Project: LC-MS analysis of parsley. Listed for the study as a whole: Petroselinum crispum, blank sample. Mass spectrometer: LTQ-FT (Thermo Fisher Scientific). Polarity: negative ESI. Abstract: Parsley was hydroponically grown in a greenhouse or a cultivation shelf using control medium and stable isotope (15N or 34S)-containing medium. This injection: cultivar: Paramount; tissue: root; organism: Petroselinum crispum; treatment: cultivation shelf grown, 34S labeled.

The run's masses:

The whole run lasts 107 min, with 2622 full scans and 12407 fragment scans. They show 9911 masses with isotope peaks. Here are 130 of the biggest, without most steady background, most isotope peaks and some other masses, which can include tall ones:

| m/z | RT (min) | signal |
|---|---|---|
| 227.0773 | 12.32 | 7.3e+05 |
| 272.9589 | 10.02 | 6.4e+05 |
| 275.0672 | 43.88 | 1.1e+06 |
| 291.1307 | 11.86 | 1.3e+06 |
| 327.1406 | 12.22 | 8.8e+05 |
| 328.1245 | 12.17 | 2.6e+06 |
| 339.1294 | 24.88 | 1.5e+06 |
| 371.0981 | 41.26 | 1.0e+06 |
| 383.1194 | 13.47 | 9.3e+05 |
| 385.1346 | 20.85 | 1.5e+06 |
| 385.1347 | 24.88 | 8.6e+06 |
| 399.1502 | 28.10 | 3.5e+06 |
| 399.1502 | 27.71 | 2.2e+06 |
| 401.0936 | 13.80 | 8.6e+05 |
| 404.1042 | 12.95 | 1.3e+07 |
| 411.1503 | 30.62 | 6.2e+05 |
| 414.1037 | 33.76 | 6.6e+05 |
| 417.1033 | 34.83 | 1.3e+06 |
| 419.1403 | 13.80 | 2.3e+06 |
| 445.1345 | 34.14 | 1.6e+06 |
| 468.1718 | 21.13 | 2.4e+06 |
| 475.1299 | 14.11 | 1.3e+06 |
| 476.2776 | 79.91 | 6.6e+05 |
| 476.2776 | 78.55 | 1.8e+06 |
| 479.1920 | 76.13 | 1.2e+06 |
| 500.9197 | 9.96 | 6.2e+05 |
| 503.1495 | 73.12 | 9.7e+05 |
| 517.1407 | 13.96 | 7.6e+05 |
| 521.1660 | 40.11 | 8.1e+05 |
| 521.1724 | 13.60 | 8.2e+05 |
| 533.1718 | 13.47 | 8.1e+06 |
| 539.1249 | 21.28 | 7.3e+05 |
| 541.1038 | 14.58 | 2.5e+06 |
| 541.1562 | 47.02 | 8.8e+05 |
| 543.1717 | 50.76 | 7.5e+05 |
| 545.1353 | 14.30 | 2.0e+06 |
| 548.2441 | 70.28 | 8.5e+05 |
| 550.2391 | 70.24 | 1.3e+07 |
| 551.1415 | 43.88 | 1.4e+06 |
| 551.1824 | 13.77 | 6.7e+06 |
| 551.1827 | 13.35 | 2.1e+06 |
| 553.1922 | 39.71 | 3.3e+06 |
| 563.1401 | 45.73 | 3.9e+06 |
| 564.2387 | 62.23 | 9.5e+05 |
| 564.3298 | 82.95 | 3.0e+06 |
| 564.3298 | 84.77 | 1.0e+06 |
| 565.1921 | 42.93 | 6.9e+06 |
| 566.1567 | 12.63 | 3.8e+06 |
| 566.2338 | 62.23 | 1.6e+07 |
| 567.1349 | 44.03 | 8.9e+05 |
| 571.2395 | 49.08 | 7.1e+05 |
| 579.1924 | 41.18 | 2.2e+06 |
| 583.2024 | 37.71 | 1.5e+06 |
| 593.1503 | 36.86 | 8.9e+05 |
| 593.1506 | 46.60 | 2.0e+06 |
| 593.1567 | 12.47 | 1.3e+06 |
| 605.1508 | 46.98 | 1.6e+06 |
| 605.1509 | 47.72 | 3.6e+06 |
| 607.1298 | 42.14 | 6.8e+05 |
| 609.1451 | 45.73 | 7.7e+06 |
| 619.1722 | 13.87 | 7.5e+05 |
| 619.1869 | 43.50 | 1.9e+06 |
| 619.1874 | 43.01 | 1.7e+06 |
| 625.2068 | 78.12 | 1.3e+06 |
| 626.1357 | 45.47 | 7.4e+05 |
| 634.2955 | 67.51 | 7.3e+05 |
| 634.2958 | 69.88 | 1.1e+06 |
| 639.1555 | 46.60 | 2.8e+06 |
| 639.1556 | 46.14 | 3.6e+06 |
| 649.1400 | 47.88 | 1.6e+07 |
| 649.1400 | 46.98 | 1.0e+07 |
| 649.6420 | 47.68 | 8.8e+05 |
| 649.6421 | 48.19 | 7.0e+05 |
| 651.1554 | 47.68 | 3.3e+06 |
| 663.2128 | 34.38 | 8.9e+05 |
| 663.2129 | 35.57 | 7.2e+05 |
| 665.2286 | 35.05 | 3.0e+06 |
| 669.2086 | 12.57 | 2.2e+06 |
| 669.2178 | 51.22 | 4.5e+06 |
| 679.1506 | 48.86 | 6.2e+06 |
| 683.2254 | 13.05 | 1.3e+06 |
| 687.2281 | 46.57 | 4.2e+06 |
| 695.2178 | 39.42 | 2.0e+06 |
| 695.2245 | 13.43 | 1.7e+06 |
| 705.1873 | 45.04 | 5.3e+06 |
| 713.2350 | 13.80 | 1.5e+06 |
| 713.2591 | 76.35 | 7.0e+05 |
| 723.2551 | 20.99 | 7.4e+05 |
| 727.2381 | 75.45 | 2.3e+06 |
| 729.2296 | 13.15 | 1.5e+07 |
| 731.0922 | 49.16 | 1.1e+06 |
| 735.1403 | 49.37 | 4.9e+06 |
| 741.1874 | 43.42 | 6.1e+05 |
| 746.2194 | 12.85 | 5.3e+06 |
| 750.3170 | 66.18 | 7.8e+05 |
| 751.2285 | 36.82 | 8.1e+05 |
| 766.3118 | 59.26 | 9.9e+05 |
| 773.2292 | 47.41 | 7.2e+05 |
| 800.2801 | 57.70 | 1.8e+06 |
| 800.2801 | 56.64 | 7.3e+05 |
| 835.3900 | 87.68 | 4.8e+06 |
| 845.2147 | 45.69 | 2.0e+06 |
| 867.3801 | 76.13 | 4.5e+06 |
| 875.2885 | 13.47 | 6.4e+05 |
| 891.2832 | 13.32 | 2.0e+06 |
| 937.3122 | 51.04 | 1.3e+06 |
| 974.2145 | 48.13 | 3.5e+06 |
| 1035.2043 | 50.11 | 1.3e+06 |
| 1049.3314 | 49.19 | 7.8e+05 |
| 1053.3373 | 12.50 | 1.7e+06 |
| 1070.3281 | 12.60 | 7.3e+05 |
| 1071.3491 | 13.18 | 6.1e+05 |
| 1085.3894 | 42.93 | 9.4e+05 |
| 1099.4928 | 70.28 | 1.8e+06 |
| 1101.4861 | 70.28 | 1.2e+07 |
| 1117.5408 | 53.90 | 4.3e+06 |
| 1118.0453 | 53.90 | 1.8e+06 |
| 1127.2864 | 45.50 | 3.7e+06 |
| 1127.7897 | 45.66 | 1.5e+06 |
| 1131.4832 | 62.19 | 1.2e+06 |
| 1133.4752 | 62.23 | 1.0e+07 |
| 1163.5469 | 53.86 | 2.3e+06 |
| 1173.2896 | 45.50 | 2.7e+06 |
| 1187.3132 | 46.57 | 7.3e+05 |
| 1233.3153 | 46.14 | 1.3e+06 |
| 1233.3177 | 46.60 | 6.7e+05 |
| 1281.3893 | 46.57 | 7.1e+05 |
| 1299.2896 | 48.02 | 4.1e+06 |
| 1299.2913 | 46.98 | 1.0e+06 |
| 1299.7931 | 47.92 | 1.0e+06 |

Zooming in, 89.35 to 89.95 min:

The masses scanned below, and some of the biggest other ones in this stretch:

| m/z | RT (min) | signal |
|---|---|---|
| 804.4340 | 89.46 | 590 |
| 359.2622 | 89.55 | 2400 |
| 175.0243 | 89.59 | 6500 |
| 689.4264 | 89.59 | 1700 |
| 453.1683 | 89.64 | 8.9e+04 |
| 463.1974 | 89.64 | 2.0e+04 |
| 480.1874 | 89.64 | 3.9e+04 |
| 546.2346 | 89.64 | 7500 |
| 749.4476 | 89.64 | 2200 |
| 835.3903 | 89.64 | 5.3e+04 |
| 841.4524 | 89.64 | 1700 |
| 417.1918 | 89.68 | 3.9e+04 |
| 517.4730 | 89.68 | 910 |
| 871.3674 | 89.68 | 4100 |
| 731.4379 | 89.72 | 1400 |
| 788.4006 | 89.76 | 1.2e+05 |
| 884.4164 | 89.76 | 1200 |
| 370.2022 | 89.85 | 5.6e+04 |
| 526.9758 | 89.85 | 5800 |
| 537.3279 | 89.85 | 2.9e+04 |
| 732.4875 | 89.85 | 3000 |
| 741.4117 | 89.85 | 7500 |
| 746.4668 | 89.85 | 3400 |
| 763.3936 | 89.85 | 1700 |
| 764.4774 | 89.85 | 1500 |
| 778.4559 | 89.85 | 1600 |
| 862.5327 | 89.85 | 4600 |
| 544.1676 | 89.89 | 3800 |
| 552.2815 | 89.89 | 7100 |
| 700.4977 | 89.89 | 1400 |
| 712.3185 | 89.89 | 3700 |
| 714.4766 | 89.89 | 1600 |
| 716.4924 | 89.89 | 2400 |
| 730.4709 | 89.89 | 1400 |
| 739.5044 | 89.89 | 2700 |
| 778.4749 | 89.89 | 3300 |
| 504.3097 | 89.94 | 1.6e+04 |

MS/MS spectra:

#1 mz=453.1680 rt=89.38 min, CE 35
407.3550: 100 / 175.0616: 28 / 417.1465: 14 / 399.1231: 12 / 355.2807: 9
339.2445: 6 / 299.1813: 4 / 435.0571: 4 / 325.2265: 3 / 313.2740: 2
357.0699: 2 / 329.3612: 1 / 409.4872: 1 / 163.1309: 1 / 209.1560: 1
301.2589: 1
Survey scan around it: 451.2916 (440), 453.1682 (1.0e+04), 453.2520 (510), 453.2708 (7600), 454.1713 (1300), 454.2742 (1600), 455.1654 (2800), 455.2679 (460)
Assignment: Best ion formula, uncertain: C23H30ClO7-. Another ion of the same compound would help confirm this. Some main peaks are unassigned, so the spectrum may be mixed.

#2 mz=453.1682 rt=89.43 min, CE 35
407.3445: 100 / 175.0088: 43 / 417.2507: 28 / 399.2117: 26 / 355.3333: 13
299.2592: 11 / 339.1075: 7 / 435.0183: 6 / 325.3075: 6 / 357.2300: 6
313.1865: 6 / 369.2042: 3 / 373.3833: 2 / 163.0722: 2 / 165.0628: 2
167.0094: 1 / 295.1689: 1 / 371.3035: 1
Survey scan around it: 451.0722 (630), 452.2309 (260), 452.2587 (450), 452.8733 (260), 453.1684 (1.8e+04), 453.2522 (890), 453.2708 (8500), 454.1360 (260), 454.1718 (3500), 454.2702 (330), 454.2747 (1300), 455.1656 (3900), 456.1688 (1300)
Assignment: Best ion formula, uncertain: C23H30ClO7-. Another ion of the same compound would help confirm this. Some main peaks are unassigned, so the spectrum may be mixed.

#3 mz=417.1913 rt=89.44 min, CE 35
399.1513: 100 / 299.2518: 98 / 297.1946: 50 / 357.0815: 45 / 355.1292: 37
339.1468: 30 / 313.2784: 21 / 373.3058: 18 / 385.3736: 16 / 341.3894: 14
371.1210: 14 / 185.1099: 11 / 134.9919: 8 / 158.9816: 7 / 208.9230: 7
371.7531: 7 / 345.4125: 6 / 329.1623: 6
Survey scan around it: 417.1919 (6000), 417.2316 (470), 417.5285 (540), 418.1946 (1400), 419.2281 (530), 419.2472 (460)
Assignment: Appears at about the same time as scan 1, and the two masses fit one molecule, C23H30O7, as [M+Cl]- there and [M-H]- here. The ion is then C23H29O7-.

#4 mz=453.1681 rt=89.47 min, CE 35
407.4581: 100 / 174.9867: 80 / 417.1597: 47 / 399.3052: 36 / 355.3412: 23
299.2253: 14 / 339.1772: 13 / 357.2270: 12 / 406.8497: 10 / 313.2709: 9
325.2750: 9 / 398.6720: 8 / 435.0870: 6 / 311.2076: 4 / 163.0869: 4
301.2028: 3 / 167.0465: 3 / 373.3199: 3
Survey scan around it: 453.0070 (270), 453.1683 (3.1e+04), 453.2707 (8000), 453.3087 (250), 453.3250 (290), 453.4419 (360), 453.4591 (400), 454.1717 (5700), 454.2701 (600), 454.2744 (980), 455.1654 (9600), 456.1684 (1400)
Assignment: Best ion formula, uncertain: C23H30ClO7-. Another ion of the same compound would help confirm this. Some main peaks are unassigned, so the spectrum may be mixed.

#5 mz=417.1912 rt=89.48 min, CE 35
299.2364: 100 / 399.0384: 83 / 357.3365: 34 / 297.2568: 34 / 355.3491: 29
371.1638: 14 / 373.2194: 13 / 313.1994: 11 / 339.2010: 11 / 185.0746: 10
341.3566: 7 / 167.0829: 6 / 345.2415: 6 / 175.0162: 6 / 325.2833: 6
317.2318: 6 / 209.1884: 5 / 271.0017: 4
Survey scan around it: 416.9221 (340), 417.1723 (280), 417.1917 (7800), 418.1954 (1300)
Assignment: Elutes with scan 1, and the two masses fit one molecule, C23H30O7, as [M+Cl]- there and [M-H]- here. The ion is then C23H29O7-.

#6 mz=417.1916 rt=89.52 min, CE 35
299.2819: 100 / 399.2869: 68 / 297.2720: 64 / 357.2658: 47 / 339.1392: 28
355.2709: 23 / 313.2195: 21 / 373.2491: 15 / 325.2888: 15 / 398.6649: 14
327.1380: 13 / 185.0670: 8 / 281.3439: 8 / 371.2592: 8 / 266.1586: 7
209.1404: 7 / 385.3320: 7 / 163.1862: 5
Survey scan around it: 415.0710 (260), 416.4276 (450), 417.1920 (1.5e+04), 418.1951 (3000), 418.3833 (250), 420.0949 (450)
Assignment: Elutes with scan 1, and together they fit one molecule, C23H30O7, as [M+Cl]- there and [M-H]- here. The ion is then C23H29O7-.

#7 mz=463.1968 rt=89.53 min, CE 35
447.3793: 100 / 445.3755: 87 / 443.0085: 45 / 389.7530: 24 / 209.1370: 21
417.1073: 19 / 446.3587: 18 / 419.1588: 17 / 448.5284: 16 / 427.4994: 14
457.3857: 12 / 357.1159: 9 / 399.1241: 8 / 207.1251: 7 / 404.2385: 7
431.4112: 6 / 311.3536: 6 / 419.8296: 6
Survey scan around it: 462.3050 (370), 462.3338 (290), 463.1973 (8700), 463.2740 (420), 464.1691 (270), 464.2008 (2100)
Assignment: Comes out with scan 1, and together they fit one molecule, C23H30O7, as [M+Cl]- there and [M+HCOO]- here. That would make the ion C24H31O9-.

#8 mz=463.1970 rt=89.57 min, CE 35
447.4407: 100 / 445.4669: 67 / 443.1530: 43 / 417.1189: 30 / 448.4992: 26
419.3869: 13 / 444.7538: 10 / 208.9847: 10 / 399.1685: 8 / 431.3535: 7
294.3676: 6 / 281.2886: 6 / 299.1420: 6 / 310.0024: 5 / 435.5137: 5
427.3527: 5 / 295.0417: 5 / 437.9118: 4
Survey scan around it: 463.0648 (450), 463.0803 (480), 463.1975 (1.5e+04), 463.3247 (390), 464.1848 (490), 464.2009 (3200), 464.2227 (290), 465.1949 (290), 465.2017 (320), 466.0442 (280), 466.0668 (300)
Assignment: Comes out with scan 1, and together they fit one molecule, C23H30O7, as [M+Cl]- there and [M+HCOO]- here. That would make the ion C24H31O9-.

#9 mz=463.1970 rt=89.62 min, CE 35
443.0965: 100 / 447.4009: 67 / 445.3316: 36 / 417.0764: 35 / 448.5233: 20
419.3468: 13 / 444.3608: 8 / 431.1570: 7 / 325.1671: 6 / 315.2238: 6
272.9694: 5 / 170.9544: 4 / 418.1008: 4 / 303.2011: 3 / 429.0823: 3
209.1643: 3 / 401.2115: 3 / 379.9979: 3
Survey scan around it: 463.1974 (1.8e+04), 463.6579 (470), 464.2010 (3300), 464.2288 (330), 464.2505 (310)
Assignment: This mass peaks at the same time as that of scan 1, and together they fit one molecule, C23H30O7, as [M+Cl]- there and [M+HCOO]- here. That would make the ion C24H31O9-.

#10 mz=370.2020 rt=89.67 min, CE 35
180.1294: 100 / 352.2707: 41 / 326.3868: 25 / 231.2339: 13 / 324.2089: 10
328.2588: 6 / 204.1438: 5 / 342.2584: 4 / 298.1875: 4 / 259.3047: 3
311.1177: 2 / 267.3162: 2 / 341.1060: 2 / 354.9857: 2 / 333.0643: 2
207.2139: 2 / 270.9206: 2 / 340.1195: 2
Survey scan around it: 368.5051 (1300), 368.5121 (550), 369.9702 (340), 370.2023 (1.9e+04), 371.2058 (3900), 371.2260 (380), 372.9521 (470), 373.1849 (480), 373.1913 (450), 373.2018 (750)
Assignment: Best ion formula, uncertain: C22H28NO4-. This scan alone may not settle the call. Some main peaks are unassigned, so the spectrum may be mixed.

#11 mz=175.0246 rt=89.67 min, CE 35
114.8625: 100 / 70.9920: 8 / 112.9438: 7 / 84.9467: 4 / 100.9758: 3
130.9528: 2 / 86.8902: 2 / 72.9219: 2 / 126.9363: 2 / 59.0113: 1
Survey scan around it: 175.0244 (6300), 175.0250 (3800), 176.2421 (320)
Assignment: Best ion formula, uncertain: C6H7O6-. Some main peaks are unassigned, so the spectrum may be mixed.

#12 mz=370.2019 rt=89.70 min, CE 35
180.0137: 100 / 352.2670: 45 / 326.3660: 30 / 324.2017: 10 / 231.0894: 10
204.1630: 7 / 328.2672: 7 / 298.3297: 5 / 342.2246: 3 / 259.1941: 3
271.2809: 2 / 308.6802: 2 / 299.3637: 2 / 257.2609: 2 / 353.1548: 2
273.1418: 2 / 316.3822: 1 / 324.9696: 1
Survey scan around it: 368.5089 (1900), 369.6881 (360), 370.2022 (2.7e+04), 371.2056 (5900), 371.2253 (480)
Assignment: Best ion formula, uncertain: C22H28NO4-. This scan alone may not settle the call. Some main peaks are unassigned, so the spectrum may be mixed.

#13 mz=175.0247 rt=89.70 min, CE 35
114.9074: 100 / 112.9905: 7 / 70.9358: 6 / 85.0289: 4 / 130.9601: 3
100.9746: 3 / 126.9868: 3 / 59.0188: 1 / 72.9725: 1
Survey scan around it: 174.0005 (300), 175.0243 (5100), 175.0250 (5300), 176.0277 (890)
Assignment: Best ion formula, uncertain: C6H7O6-. Some main peaks are unassigned, so the spectrum may be mixed.

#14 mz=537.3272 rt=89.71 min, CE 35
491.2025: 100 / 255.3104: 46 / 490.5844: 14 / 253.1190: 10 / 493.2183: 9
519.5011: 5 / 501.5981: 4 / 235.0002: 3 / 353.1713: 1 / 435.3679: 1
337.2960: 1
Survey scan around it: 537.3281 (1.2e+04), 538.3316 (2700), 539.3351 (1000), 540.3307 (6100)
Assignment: Best ion formula, uncertain: C26H49O11-. This scan alone may not settle the call. Some main peaks are unassigned, so the spectrum may be mixed.

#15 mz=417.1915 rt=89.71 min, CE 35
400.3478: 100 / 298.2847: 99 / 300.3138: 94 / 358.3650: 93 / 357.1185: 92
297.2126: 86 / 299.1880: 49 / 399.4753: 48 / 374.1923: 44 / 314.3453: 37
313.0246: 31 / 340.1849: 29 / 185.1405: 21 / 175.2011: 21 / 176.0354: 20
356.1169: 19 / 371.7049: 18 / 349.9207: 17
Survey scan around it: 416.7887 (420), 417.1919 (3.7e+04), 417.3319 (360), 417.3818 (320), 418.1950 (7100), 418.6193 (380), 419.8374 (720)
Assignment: This mass peaks at the same time as that of scan 1, and the two masses fit one molecule, C23H30O7, as [M+Cl]- there and [M-H]- here. The ion is then C23H29O7-.

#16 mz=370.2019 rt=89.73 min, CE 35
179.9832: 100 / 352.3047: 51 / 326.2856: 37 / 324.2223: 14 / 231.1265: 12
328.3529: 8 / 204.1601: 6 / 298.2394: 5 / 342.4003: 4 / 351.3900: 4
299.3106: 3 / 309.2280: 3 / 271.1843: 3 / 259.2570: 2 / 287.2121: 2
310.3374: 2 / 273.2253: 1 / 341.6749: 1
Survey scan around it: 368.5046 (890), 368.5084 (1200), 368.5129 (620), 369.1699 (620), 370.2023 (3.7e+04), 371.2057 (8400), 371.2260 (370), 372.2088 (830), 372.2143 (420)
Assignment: Best ion formula, uncertain: C22H28NO4-. This scan alone may not settle the call. Some main peaks are unassigned, so the spectrum may be mixed.

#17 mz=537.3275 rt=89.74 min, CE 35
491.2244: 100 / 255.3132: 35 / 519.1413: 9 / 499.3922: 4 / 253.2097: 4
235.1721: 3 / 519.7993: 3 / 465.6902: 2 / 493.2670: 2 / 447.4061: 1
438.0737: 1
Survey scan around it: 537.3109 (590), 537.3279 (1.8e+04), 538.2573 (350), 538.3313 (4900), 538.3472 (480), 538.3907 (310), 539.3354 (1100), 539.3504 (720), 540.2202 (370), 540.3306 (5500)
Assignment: Best ion formula, uncertain: C26H49O11-. This scan alone may not settle the call. Some main peaks are unassigned, so the spectrum may be mixed.

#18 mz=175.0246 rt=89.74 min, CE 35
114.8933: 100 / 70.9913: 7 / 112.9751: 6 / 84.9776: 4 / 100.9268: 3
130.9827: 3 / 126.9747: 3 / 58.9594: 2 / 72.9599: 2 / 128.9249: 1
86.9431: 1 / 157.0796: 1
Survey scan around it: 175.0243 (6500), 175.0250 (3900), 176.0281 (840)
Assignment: Best ion formula, uncertain: C6H7O6-. This scan alone may not settle the call. Some main peaks are unassigned, so the spectrum may be mixed.

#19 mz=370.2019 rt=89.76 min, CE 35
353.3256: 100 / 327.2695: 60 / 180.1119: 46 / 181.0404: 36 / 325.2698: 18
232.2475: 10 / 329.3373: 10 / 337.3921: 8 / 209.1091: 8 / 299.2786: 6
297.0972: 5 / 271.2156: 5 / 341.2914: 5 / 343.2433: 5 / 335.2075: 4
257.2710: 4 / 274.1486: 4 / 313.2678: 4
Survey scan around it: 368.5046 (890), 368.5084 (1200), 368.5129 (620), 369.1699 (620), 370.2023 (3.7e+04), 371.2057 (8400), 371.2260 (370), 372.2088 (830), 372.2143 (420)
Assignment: Best ion formula, uncertain: C22H28NO4-. This scan alone may not settle the call. Some main peaks are unassigned, so the spectrum may be mixed.

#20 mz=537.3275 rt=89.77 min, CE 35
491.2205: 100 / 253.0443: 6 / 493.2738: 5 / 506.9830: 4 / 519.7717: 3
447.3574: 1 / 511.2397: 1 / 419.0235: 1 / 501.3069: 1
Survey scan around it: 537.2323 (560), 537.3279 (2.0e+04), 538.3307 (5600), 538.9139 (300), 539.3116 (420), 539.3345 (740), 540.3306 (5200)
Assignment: Best ion formula, uncertain: C26H49O11-. This scan alone may not settle the call. Some main peaks are unassigned, so the spectrum may be mixed.

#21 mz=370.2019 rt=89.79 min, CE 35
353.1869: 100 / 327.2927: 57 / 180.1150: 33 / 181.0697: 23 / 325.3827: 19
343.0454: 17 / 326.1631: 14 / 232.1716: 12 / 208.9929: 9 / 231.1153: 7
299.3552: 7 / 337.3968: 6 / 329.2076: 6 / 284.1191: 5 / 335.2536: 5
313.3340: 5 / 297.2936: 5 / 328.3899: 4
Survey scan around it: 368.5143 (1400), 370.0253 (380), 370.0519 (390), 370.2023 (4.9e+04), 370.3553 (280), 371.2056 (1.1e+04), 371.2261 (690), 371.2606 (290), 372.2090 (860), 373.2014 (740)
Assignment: Best ion formula, uncertain: C22H28NO4-. Some main peaks are unassigned, so the spectrum may be mixed.

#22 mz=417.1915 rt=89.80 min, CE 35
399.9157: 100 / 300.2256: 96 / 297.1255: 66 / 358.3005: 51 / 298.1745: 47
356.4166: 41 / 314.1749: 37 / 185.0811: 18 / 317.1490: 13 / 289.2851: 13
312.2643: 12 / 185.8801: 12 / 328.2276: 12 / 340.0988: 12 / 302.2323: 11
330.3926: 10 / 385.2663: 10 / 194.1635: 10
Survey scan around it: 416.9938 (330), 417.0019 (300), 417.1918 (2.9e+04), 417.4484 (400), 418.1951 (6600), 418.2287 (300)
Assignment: This mass peaks at the same time as that of scan 1, and together they fit one molecule, C23H30O7, as [M+Cl]- there and [M-H]- here. So this ion is probably C23H29O7-.

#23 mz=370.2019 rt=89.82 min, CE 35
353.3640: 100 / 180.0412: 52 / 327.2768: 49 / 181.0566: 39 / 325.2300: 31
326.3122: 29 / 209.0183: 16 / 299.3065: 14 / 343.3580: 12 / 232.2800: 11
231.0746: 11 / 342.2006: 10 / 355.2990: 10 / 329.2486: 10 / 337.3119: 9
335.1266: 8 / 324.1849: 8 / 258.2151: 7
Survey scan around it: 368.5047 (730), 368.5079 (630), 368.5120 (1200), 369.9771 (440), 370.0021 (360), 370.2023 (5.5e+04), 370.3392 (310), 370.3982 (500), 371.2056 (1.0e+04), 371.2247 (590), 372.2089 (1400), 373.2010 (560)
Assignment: Best ion formula, uncertain: C22H28NO4-. This scan alone may not settle the call. Some main peaks are unassigned, so the spectrum may be mixed.

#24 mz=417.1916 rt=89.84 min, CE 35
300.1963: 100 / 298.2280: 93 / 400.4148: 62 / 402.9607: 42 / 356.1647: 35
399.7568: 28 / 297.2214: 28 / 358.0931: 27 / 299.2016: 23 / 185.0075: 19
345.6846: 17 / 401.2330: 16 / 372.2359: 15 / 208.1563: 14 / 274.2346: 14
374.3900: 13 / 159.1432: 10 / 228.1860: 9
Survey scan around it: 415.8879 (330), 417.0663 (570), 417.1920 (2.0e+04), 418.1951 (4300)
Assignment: This mass peaks at the same time as that of scan 1, and together they fit one molecule, C23H30O7, as [M+Cl]- there and [M-H]- here. That would make the ion C23H29O7-.

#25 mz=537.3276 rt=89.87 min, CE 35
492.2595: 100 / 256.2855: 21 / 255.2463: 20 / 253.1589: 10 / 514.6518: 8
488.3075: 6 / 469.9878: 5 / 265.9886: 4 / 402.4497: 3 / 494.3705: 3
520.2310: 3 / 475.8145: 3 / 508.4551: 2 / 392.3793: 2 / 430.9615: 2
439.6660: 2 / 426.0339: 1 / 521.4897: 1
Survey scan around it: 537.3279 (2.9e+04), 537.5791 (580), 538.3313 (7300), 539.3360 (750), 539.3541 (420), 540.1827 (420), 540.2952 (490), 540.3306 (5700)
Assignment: Best ion formula, uncertain: C26H49O11-. This scan alone may not settle the call.

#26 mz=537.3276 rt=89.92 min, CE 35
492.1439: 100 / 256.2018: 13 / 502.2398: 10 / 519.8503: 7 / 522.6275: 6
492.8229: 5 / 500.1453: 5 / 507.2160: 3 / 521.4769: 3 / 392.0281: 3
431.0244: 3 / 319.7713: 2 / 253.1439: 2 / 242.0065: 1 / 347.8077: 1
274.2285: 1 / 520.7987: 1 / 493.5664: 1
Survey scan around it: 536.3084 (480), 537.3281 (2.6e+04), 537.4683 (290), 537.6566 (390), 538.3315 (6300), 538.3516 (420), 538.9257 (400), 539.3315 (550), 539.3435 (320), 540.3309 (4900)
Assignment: Best ion formula, uncertain: C26H49O11-. This scan alone may not settle the call. Some main peaks are unassigned, so the spectrum may be mixed.

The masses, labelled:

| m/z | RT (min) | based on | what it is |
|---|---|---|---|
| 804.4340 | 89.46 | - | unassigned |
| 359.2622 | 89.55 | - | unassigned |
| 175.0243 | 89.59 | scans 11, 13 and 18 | tentatively C6H7O6- (the spectrum may be mixed) |
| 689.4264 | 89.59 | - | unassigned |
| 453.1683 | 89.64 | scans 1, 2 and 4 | tentatively C23H30ClO7- (the spectrum may be mixed), which with 417.1918, 463.1974, 480.1874 and 835.3903 fits [M+Cl]- of C23H30O7 |
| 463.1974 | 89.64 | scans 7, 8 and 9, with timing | probably [M+HCOO]- of the molecule that gives 453.1683 (tentatively C23H30O7) |
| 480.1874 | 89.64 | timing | probably [M+NO3]- of the molecule that gives 453.1683 (tentatively C23H30O7) |
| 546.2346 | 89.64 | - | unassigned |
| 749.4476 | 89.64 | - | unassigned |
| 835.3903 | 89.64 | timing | probably [2M-H]- of the molecule that gives 453.1683 (tentatively C23H30O7) |
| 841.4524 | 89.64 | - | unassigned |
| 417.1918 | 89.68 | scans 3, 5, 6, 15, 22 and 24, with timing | probably [M-H]- of the molecule that gives 453.1683 (tentatively C23H30O7) |
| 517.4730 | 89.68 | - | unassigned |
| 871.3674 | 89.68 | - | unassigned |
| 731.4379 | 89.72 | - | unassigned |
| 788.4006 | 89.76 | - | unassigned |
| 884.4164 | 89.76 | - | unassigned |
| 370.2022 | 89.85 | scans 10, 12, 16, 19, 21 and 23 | tentatively C22H28NO4- (the spectrum may be mixed), which with 741.4117 and 763.3936 fits [M-H]- of C22H29NO4 |
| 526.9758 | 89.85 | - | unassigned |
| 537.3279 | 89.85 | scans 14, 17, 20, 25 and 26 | tentatively C26H49O11- (the spectrum may be mixed) |
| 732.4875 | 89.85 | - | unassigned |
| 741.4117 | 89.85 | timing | probably [2M-H]- of the molecule that gives 370.2022 (tentatively C22H29NO4) |
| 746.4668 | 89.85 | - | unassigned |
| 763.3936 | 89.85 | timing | probably [2M+Na-2H]- of the molecule that gives 370.2022 (tentatively C22H29NO4) |
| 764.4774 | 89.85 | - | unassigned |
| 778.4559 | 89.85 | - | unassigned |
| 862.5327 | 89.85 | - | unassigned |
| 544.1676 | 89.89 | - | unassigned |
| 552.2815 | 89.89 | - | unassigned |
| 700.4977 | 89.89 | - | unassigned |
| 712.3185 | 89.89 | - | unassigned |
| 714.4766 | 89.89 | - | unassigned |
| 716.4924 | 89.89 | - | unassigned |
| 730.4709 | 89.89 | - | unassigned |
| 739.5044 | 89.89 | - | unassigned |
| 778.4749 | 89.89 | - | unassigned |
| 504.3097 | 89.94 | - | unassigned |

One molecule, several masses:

- At 89.64 min, 5 masses probably come from one molecule, C23H30O7: 453.1683 [M+Cl]-, 417.1918 [M-H]-, 463.1974 [M+HCOO]-, 480.1874 [M+NO3]- and 835.3903 [2M-H]-.
- At 89.85 min, 3 masses probably come from one molecule, C22H29NO4: 370.2022 [M-H]-, 741.4117 [2M-H]- and 763.3936 [2M+Na-2H]-.